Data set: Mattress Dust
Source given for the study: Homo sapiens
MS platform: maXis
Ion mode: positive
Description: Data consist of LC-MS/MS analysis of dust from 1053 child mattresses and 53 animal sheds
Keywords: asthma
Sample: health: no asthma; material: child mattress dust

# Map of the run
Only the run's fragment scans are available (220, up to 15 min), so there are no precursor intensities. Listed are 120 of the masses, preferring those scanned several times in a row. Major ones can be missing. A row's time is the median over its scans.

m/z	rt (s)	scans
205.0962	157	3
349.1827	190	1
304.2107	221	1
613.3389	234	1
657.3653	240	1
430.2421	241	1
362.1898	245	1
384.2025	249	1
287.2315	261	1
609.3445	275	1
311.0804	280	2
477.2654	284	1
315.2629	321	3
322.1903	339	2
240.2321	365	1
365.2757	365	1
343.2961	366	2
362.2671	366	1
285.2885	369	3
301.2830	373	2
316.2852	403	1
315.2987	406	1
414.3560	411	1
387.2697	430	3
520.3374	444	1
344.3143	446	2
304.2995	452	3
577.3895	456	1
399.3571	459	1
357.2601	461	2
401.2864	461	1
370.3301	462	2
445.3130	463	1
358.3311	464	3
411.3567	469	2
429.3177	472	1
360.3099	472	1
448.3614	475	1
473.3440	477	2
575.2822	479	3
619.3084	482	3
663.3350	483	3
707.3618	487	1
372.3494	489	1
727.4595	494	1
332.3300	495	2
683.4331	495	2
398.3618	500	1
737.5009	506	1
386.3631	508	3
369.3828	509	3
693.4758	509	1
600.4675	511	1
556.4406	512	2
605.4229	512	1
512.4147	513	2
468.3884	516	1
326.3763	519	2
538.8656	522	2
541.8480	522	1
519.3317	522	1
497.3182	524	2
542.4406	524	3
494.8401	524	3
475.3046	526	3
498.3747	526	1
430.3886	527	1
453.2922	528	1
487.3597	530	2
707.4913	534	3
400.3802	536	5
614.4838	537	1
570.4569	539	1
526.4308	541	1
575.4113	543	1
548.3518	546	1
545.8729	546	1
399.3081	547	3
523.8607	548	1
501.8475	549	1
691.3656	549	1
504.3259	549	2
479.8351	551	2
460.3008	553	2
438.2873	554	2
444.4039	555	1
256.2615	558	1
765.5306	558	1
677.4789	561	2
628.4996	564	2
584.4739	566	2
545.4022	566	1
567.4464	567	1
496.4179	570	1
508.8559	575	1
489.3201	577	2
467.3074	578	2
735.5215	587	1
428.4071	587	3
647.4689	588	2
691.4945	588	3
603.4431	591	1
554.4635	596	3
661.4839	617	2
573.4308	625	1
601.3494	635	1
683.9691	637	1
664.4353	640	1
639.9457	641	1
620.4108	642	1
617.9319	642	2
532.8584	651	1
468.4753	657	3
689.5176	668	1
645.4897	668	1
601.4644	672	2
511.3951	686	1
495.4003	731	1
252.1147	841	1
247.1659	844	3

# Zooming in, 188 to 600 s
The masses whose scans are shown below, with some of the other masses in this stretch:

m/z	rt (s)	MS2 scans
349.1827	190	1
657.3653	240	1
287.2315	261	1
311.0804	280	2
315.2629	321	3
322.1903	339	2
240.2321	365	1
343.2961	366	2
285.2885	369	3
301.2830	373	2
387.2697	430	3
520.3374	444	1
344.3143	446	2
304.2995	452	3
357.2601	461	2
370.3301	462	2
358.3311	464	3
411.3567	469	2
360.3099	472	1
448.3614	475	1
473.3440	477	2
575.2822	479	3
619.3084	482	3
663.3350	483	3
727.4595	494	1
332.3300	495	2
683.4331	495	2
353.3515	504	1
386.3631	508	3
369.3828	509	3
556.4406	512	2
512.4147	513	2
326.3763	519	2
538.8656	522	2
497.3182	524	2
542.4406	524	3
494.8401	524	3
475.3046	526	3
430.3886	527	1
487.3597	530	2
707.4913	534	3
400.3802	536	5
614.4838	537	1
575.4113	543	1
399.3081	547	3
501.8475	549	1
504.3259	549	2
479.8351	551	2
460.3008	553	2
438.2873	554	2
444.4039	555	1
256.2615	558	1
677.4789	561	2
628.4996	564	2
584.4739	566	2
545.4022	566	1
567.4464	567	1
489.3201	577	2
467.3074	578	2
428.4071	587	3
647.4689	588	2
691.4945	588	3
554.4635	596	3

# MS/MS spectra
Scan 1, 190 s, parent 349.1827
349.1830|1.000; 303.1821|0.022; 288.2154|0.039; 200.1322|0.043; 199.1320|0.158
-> heptaethylene glycol, OCCOCCOCCOCCOCCOCCOCCO; C14H30O8, [M+Na]+. No standard was run. Likely class: Organooxygen compounds. Another ion of the same compound would help confirm this.

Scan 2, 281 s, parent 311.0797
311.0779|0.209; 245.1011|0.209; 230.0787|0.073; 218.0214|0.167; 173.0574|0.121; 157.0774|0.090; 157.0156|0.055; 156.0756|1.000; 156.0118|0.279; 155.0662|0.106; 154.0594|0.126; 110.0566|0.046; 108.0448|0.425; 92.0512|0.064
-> Likely Sulfadimethoxine, COc1cc(NS(=O)(=O)c2ccc(N)cc2)nc(OC)n1 (C12H14N4O4S, [M+H]+).
Chance of each structure for C12H14N4O4S [M+H]+: Sulfadimethoxine, COc1cc(NS(=O)(=O)c2ccc(N)cc2)nc(OC)n1 0.78 | sulphamoprine, COc1cc(OC)nc(NS(=O)(=O)c2ccc(N)cc2)n1 0.09 | Sulfadoxine, COc1ncnc(NS(=O)(=O)c2ccc(N)cc2)c1OC 0.05 | other 0.08
Peak formulas, by exact mass: m/z 311.0779 precursor | m/z 245.1011 C12H13N4O2+ | m/z 173.0574 C6H9N2O4+ | m/z 156.0756 C6H10N3O2+ from *Nc1cc(OC)nc(OC)n1 | m/z 156.0118 C6H6NO2S+ from *S(=O)(=O)c1ccc(N)cc1 | m/z 154.0594 C6H8N3O2+ from *Nc1cc(OC)nc(OC)n1 | m/z 108.0448 C6H6NO+

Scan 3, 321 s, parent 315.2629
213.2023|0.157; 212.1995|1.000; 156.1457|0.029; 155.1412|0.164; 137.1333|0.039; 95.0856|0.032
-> Tentatively 2-[3-(decanoylamino)propyl-dimethylazaniumyl]acetate, CCCCCCCCCC(=O)NCCC[N+](C)(C)CC(=O)[O-] (C17H34N2O3, [M+H]+).
Chance of each structure for C17H34N2O3 [M+H]+: 2-[3-(decanoylamino)propyl-dimethylazaniumyl]acetate, CCCCCCCCCC(=O)NCCC[N+](C)(C)CC(=O)[O-] 0.54 | other 0.46
Peak formulas, by exact mass: m/z 212.1995 C13H26NO+ | m/z 155.1412 C10H19O+

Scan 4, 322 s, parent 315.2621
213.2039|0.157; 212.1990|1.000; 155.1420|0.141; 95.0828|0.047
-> Tentatively 2-[3-(decanoylamino)propyl-dimethylazaniumyl]acetate, CCCCCCCCCC(=O)NCCC[N+](C)(C)CC(=O)[O-] (C17H34N2O3, [M+H]+).
Chance of each structure for C17H34N2O3 [M+H]+: 2-[3-(decanoylamino)propyl-dimethylazaniumyl]acetate, CCCCCCCCCC(=O)NCCC[N+](C)(C)CC(=O)[O-] 0.54 | other 0.46
Peak formulas, by exact mass: m/z 212.1990 C13H26NO+ | m/z 155.1420 C10H19O+

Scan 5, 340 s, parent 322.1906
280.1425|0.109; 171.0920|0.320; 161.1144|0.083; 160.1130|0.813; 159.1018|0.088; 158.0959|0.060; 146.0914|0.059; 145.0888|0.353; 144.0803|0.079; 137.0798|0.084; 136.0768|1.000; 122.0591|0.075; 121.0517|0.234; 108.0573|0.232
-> Ion formula C20H24N3O+; adduct and structure open.
Peak formulas, by exact mass: m/z 280.1425 C17H18N3O+ | m/z 171.0920 C11H11N2+ | m/z 160.1130 C11H14N+ | m/z 158.0959 C11H12N+ | m/z 144.0803 C10H10N+ | m/z 136.0768 C8H10NO+ | m/z 122.0591 C7H8NO+

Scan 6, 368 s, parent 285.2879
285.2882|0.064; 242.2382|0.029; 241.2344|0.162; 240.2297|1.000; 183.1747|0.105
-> [M+H]+ of C17H36N2O; probably N-[3-(Dimethylamino)propyl]dodecanamide, CCCCCCCCCCCC(=O)NCCCN(C)C or a near isomer. Likely class: Fatty Acyls.
Peak formulas, by exact mass: m/z 285.2882 precursor | m/z 240.2297 C15H30NO+ | m/z 183.1747 C12H23O+

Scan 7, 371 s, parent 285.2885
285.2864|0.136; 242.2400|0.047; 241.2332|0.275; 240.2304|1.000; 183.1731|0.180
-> [M+H]+ of C17H36N2O; probably N-[3-(Dimethylamino)propyl]dodecanamide, CCCCCCCCCCCC(=O)NCCCN(C)C or a near isomer. Likely class: Fatty Acyls.
Peak formulas, by exact mass: m/z 240.2304 C15H30NO+ | m/z 183.1731 C12H23O+

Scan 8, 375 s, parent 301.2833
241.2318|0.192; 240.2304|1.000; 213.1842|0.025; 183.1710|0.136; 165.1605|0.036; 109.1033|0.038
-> [M+H]+ of C17H36N2O2; a weak lead is lauramidopropyl dimethylamine oxide, CCCCCCCCCCCC(=O)NCCC[N+](C)(C)[O-] or something close to it. Likely class: Fatty Acyls. A better scan would help confirm this.
Peak formulas, by exact mass: m/z 240.2304 C15H30NO+

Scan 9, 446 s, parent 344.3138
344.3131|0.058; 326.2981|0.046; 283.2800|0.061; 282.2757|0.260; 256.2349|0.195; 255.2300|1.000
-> Ion formula probably C20H42NO3+.
Peak formulas, by exact mass: m/z 344.3131 precursor | m/z 282.2757 C18H36NO+ | m/z 255.2300 C16H31O2+

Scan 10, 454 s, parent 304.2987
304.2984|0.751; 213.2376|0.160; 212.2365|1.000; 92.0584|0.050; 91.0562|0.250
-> [M]+ of C21H38N; probably Benzododecinium, CCCCCCCCCCCC[N+](C)(C)Cc1ccccc1 or a near isomer. Likely class: Benzene and substituted derivatives. A better scan would help confirm this.
Peak formulas, by exact mass: m/z 304.2984 precursor | m/z 212.2365 C14H30N+

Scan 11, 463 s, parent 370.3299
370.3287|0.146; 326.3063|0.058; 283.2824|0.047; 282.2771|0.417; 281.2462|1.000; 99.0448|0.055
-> Likely formula C22H44NO3 ([M]+, ion C22H44NO3+).
Chance of each structure for C22H44NO3 [M]+: CCCCCCC=CCCCCCCCC(=O)OCC[N+](C)(C)CCO (in silico) 0.19 | other 0.81
Peak formulas, by exact mass: m/z 370.3287 precursor | m/z 326.3063 C20H40NO2+ | m/z 282.2771 C18H36NO+ | m/z 281.2462 C18H33O2+ | m/z 99.0448 C5H7O2+

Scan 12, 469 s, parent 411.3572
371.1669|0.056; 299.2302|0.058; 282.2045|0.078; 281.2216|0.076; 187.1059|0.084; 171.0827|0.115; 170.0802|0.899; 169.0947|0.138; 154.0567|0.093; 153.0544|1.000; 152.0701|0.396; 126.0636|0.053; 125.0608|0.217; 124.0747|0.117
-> Ion formula probably C24H47N2O3+. Another ion of the same compound would help confirm this.
Peak formulas, by exact mass: m/z 299.2302 C16H31N2O3+ | m/z 282.2045 C16H28NO3+ | m/z 281.2216 C16H29N2O2+ | m/z 187.1059 C8H15N2O3+ | m/z 170.0802 C8H12NO3+ | m/z 153.0544 C8H9O3+ | m/z 152.0701 C8H10NO2+ | m/z 125.0608 C7H9O2+ | m/z 124.0747 C7H10NO+

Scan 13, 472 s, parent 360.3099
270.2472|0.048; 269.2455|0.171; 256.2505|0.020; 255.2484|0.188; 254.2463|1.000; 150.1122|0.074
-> Likely formula C20H41NO4 ([M+H]+, ion C20H42NO4+). Likely class: Carboxylic acids and derivatives.
Chance of each structure for C20H41NO4 [M+H]+: CCCCCCCCCCCCN(CCOCCOCCO)C(C)=O (in silico) 0.14 | other 0.86
Peak formulas, by exact mass: m/z 269.2455 C17H33O2+ | m/z 254.2463 C16H32NO+ | m/z 150.1122 C6H16NO3+

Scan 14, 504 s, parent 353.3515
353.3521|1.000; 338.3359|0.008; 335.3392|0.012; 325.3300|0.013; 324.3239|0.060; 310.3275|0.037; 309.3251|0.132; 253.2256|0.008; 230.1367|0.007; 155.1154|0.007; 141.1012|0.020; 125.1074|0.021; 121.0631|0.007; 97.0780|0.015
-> Likely formula C22H44N2O ([M+H]+, ion C22H45N2O+).
Chance of each structure: 2-(2-heptadecyl-4,5-dihydroimidazol-1-yl)ethanol, CCCCCCCCCCCCCCCCCC1=NCCN1CCO as [M+H]+ 0.43 | 2-[2-(15-methylhexadecyl)-4,5-dihydroimidazol-1-yl]ethanol, CC(C)CCCCCCCCCCCCCCC1=NCCN1CCO as [M+H]+ 0.08 | CCCCCCCCCCCCCCCC1=NCC[N+]1(CC)CCO as [M]+ 0.04 | other 0.45
Peak formulas, by exact mass: m/z 353.3521 precursor | m/z 335.3392 C22H43N2+ | m/z 324.3239 C21H42NO+ | m/z 309.3251 C20H41N2+ | m/z 253.2256 C15H29N2O+ | m/z 141.1012 C7H13N2O+ | m/z 125.1074 C7H13N2+ | m/z 121.0631 C8H9O+

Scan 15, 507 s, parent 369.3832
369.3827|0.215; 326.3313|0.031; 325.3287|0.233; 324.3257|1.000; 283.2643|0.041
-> [M+H]+ of C23H48N2O; probably Stearamidopropyl dimethylamine, CCCCCCCCCCCCCCCCCC(=O)NCCCN(C)C or a near isomer. Likely class: Fatty Acyls.
Peak formulas, by exact mass: m/z 369.3827 precursor | m/z 324.3257 C21H42NO+

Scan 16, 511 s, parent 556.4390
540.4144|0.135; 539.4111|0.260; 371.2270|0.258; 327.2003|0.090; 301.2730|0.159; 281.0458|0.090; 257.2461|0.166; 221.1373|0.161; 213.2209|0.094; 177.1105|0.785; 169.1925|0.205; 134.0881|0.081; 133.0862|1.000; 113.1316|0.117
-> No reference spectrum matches. Tentative formulas, best first: C32H62NO4S+ 0.28. Precursor loses NH3 to 539.4111. Low-mass fragments fit 113.1316 C8H17+.

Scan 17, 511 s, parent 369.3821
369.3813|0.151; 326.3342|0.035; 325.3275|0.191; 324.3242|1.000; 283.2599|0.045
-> [M+H]+ of C23H48N2O; probably Stearamidopropyl dimethylamine, CCCCCCCCCCCCCCCCCC(=O)NCCCN(C)C or a near isomer. Likely class: Fatty Acyls.
Peak formulas, by exact mass: m/z 369.3813 precursor | m/z 324.3242 C21H42NO+

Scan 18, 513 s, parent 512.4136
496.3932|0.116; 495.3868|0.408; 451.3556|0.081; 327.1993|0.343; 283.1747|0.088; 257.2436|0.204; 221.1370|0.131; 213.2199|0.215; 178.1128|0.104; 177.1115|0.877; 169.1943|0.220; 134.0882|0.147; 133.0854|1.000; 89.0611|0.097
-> [M+NH4]+ of C26H54O8; a weak lead is Dodecylheptaglycol, CCCCCCCCCCCCOCCOCCOCCOCCOCCOCCOCCO or something close to it.
Peak formulas, by exact mass: m/z 495.3868 C26H55O8+ | m/z 327.1993 C14H31O8+ | m/z 283.1747 C12H27O7+ | m/z 221.1370 C10H21O5+ | m/z 213.2199 C14H29O+ | m/z 177.1115 C8H17O4+ | m/z 169.1943 C12H25+ | m/z 133.0854 C6H13O3+ | m/z 89.0611 C4H9O2+

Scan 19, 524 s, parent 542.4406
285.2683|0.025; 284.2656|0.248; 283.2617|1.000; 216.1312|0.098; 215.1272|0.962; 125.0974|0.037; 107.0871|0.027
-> Ion formula probably C31H60NO6+.
Chance of each structure for C31H60NO6 [M]+: CCCCCCCCCCCCCCCC(=O)OCC[N+](C)(C)CCOC(=O)CCCCCCCC(=O)O (in silico) 0.15 | other 0.85
Peak formulas, by exact mass: m/z 283.2617 C18H35O2+ | m/z 215.1272 C11H19O4+

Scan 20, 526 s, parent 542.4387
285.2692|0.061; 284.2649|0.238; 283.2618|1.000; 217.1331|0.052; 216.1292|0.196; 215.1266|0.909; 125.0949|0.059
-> Ion formula probably C31H60NO6+.
Chance of each structure for C31H60NO6 [M]+: CCCCCCCCCCCCCCCC(=O)OCC[N+](C)(C)CCOC(=O)CCCCCCCC(=O)O (in silico) 0.15 | other 0.85
Peak formulas, by exact mass: m/z 283.2618 C18H35O2+ | m/z 215.1266 C11H19O4+ | m/z 125.0949 C8H13O+

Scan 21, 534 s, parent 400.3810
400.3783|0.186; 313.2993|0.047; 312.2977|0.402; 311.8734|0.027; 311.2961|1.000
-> [M]+ of C24H50NO3; a weak lead is 2-hydroxyethyl-dimethyl-(2-octadecanoyloxyethyl)azanium, CCCCCCCCCCCCCCCCCC(=O)OCC[N+](C)(C)CCO or something close to it.
Peak formulas, by exact mass: m/z 400.3783 precursor | m/z 311.2961 C20H39O2+

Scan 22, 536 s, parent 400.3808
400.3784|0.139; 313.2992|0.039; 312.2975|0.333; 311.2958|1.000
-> [M]+ of C24H50NO3; a weak lead is 2-hydroxyethyl-dimethyl-(2-octadecanoyloxyethyl)azanium, CCCCCCCCCCCCCCCCCC(=O)OCC[N+](C)(C)CCO or something close to it.
Peak formulas, by exact mass: m/z 400.3784 precursor | m/z 311.2958 C20H39O2+

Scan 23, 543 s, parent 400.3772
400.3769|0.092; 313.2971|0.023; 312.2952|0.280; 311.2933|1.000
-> [M]+ of C24H50NO3; a weak lead is 2-hydroxyethyl-dimethyl-(2-octadecanoyloxyethyl)azanium, CCCCCCCCCCCCCCCCCC(=O)OCC[N+](C)(C)CCO or something close to it.
Peak formulas, by exact mass: m/z 400.3769 precursor | m/z 311.2933 C20H39O2+

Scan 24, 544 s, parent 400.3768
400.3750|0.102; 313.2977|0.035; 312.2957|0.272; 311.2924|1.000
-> [M]+ of C24H50NO3; a weak lead is 2-hydroxyethyl-dimethyl-(2-octadecanoyloxyethyl)azanium, CCCCCCCCCCCCCCCCCC(=O)OCC[N+](C)(C)CCO or something close to it.
Peak formulas, by exact mass: m/z 400.3750 precursor | m/z 311.2924 C20H39O2+

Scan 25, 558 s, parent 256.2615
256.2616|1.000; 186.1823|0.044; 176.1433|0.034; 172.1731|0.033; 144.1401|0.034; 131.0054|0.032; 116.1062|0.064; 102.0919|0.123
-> Likely formula C16H33NO ([M+H]+, ion C16H34NO+). Likely class: Fatty Acyls.
Chance of each structure for C16H33NO [M+H]+: N-undecylpentanamide, CCCCCCCCCCCNC(=O)CCCC 0.39 | N-(9-methyldecyl)pentanamide, CCCCC(=O)NCCCCCCCCC(C)C 0.09 | amylamine-C11:0, CCCCCCCCCCC(=O)NCCCCC 0.06 | N-(3-methylbutyl)undecanamide, CCCCCCCCCCC(=O)NCCC(C)C 0.06 | other 0.40
Peak formulas, by exact mass: m/z 256.2616 precursor | m/z 144.1401 C8H18NO+ | m/z 116.1062 C6H14NO+ | m/z 102.0919 C5H12NO+

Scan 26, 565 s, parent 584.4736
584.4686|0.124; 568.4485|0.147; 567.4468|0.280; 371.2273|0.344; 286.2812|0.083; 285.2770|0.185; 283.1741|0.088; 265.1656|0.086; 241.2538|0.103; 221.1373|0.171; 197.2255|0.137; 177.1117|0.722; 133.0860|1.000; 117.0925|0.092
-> [M+NH4]+ of C30H62O9; a weak lead is CCCCCCCCCCCCCCOCCOCCOCCOCCOCCOCCOCCOCCO or something close to it.
Peak formulas, by exact mass: m/z 584.4686 precursor | m/z 567.4468 C30H63O9+ | m/z 371.2273 C16H35O9+ | m/z 285.2770 C18H37O2+ | m/z 283.1741 C12H27O7+ | m/z 265.1656 C12H25O6+ | m/z 241.2538 C16H33O+ | m/z 221.1373 C10H21O5+ | m/z 197.2255 C14H29+ | m/z 177.1117 C8H17O4+ | m/z 133.0860 C6H13O3+ | m/z 117.0925 C6H13O2+

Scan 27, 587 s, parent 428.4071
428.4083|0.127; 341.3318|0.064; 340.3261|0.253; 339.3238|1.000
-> Likely formula C26H54NO3 ([M]+, ion C26H54NO3+).
Chance of each structure for C26H54NO3 [M]+: CCCCCCCCCCCCCCCCCCCC(=O)OCC[N+](C)(C)CCO (in silico) 0.17 | other 0.83
Peak formulas, by exact mass: m/z 428.4083 precursor | m/z 339.3238 C22H43O2+

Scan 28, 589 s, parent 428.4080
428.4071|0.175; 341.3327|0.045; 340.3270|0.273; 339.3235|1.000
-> Likely formula C26H54NO3 ([M]+, ion C26H54NO3+).
Chance of each structure for C26H54NO3 [M]+: CCCCCCCCCCCCCCCCCCCC(=O)OCC[N+](C)(C)CCO (in silico) 0.17 | other 0.83
Peak formulas, by exact mass: m/z 428.4071 precursor | m/z 339.3235 C22H43O2+

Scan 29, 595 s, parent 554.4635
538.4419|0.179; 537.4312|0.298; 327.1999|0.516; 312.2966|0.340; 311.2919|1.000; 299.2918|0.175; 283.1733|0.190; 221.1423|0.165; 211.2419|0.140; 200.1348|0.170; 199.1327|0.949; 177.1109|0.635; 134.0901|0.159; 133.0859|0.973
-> Likely formula C29H60O8 ([M+NH4]+, ion C29H64NO8+). Likely class: Organooxygen compounds. A better scan would help confirm this.
Chance of each structure for C29H60O8 [M+NH4]+: CCCCCCCCCCCCCCCOCCOCCOCCOCCOCCOCCOCCO 0.49 | other 0.51
Peak formulas, by exact mass: m/z 537.4312 C29H61O8+ | m/z 327.1999 C14H31O8+ | m/z 299.2918 C19H39O2+ | m/z 283.1733 C12H27O7+ | m/z 211.2419 C15H31+ | m/z 199.1327 C11H19O3+

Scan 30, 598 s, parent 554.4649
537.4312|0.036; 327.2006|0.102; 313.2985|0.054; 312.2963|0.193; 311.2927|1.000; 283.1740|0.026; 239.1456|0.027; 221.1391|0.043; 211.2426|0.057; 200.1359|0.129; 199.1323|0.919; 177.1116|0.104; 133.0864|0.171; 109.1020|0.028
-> Ion formula C29H64NO8+; adduct and structure open. A better scan would help confirm this.

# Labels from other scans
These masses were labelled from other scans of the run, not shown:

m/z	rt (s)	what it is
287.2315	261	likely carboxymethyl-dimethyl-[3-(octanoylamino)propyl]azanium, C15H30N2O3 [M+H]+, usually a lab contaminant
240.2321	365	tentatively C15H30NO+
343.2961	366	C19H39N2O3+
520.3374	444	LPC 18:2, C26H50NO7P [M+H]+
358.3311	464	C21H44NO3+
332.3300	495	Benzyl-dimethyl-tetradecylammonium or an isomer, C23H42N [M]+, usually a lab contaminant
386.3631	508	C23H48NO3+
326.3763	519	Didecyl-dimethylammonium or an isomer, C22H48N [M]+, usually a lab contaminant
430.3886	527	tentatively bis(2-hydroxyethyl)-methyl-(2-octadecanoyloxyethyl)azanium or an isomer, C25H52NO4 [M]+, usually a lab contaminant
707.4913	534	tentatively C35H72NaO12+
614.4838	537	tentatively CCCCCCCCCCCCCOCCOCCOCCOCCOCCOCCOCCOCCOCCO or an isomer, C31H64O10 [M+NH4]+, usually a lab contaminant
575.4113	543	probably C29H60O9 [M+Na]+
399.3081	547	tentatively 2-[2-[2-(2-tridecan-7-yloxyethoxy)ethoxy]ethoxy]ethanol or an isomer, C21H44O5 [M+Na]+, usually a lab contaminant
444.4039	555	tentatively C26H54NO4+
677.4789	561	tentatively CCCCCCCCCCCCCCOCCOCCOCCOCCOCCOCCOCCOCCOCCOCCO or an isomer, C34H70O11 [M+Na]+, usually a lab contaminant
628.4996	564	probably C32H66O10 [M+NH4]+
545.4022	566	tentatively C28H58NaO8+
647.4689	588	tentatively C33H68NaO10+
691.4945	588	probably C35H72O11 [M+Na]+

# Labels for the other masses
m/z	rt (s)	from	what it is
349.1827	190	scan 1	likely heptaethylene glycol, C14H30O8 [M+Na]+, usually a lab contaminant
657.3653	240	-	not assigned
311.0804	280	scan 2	likely Sulfadimethoxine, C12H14N4O4S [M+H]+, often an added standard
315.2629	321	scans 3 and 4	tentatively 2-[3-(decanoylamino)propyl-dimethylazaniumyl]acetate, C17H34N2O3 [M+H]+, usually a lab contaminant
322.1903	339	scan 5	C20H24N3O+
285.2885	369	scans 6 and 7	likely N-[3-(Dimethylamino)propyl]dodecanamide or an isomer, C17H36N2O [M+H]+, usually a lab contaminant
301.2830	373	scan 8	tentatively lauramidopropyl dimethylamine oxide or an isomer, C17H36N2O2 [M+H]+, usually a lab contaminant
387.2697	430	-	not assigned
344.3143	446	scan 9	tentatively C20H42NO3+
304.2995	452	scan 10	likely Benzododecinium or an isomer, C21H38N [M]+, usually a lab contaminant
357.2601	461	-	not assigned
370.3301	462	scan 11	probably C22H44NO3 [M]+
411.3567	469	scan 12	tentatively C24H47N2O3+
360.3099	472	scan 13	probably C20H41NO4 [M+H]+
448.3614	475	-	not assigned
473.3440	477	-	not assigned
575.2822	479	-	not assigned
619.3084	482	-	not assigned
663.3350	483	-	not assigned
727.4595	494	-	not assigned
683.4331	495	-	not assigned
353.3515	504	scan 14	probably C22H44N2O [M+H]+
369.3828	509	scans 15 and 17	likely Stearamidopropyl dimethylamine or an isomer, C23H48N2O [M+H]+, usually a lab contaminant
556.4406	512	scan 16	not assigned
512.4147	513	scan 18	tentatively Dodecylheptaglycol or an isomer, C26H54O8 [M+NH4]+, usually a lab contaminant
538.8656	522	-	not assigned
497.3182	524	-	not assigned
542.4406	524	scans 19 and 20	tentatively C31H60NO6+
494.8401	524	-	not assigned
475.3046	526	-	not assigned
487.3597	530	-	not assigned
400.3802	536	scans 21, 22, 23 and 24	tentatively 2-hydroxyethyl-dimethyl-(2-octadecanoyloxyethyl)azanium or an isomer, C24H50NO3 [M]+, usually a lab contaminant
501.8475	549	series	likely an ethoxylated polymer, one of a series 44.026 Da apart in neutral mass
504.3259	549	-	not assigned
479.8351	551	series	likely an ethoxylated polymer, one of a series 44.026 Da apart in neutral mass
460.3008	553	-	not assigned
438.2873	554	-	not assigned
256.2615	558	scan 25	probably C16H33NO [M+H]+
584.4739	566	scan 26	tentatively CCCCCCCCCCCCCCOCCOCCOCCOCCOCCOCCOCCOCCO or an isomer, C30H62O9 [M+NH4]+, usually a lab contaminant
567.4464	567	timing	probably [M+H]+ of the molecule that gives 584.4739 (tentatively CCCCCCCCCCCCCCOCCOCCOCCOCCOCCOCCOCCOCCO or an isomer), usually a lab contaminant
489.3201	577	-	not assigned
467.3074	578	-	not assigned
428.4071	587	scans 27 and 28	probably C26H54NO3 [M]+
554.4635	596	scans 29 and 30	probably C29H60O8 [M+NH4]+

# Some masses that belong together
- At 566 s, 2 masses probably come from one molecule, tentatively CCCCCCCCCCCCCCOCCOCCOCCOCCOCCOCCOCCOCCO or an isomer (C30H62O9), usually a lab contaminant: 584.4739 [M+NH4]+ and 567.4464 [M+H]+.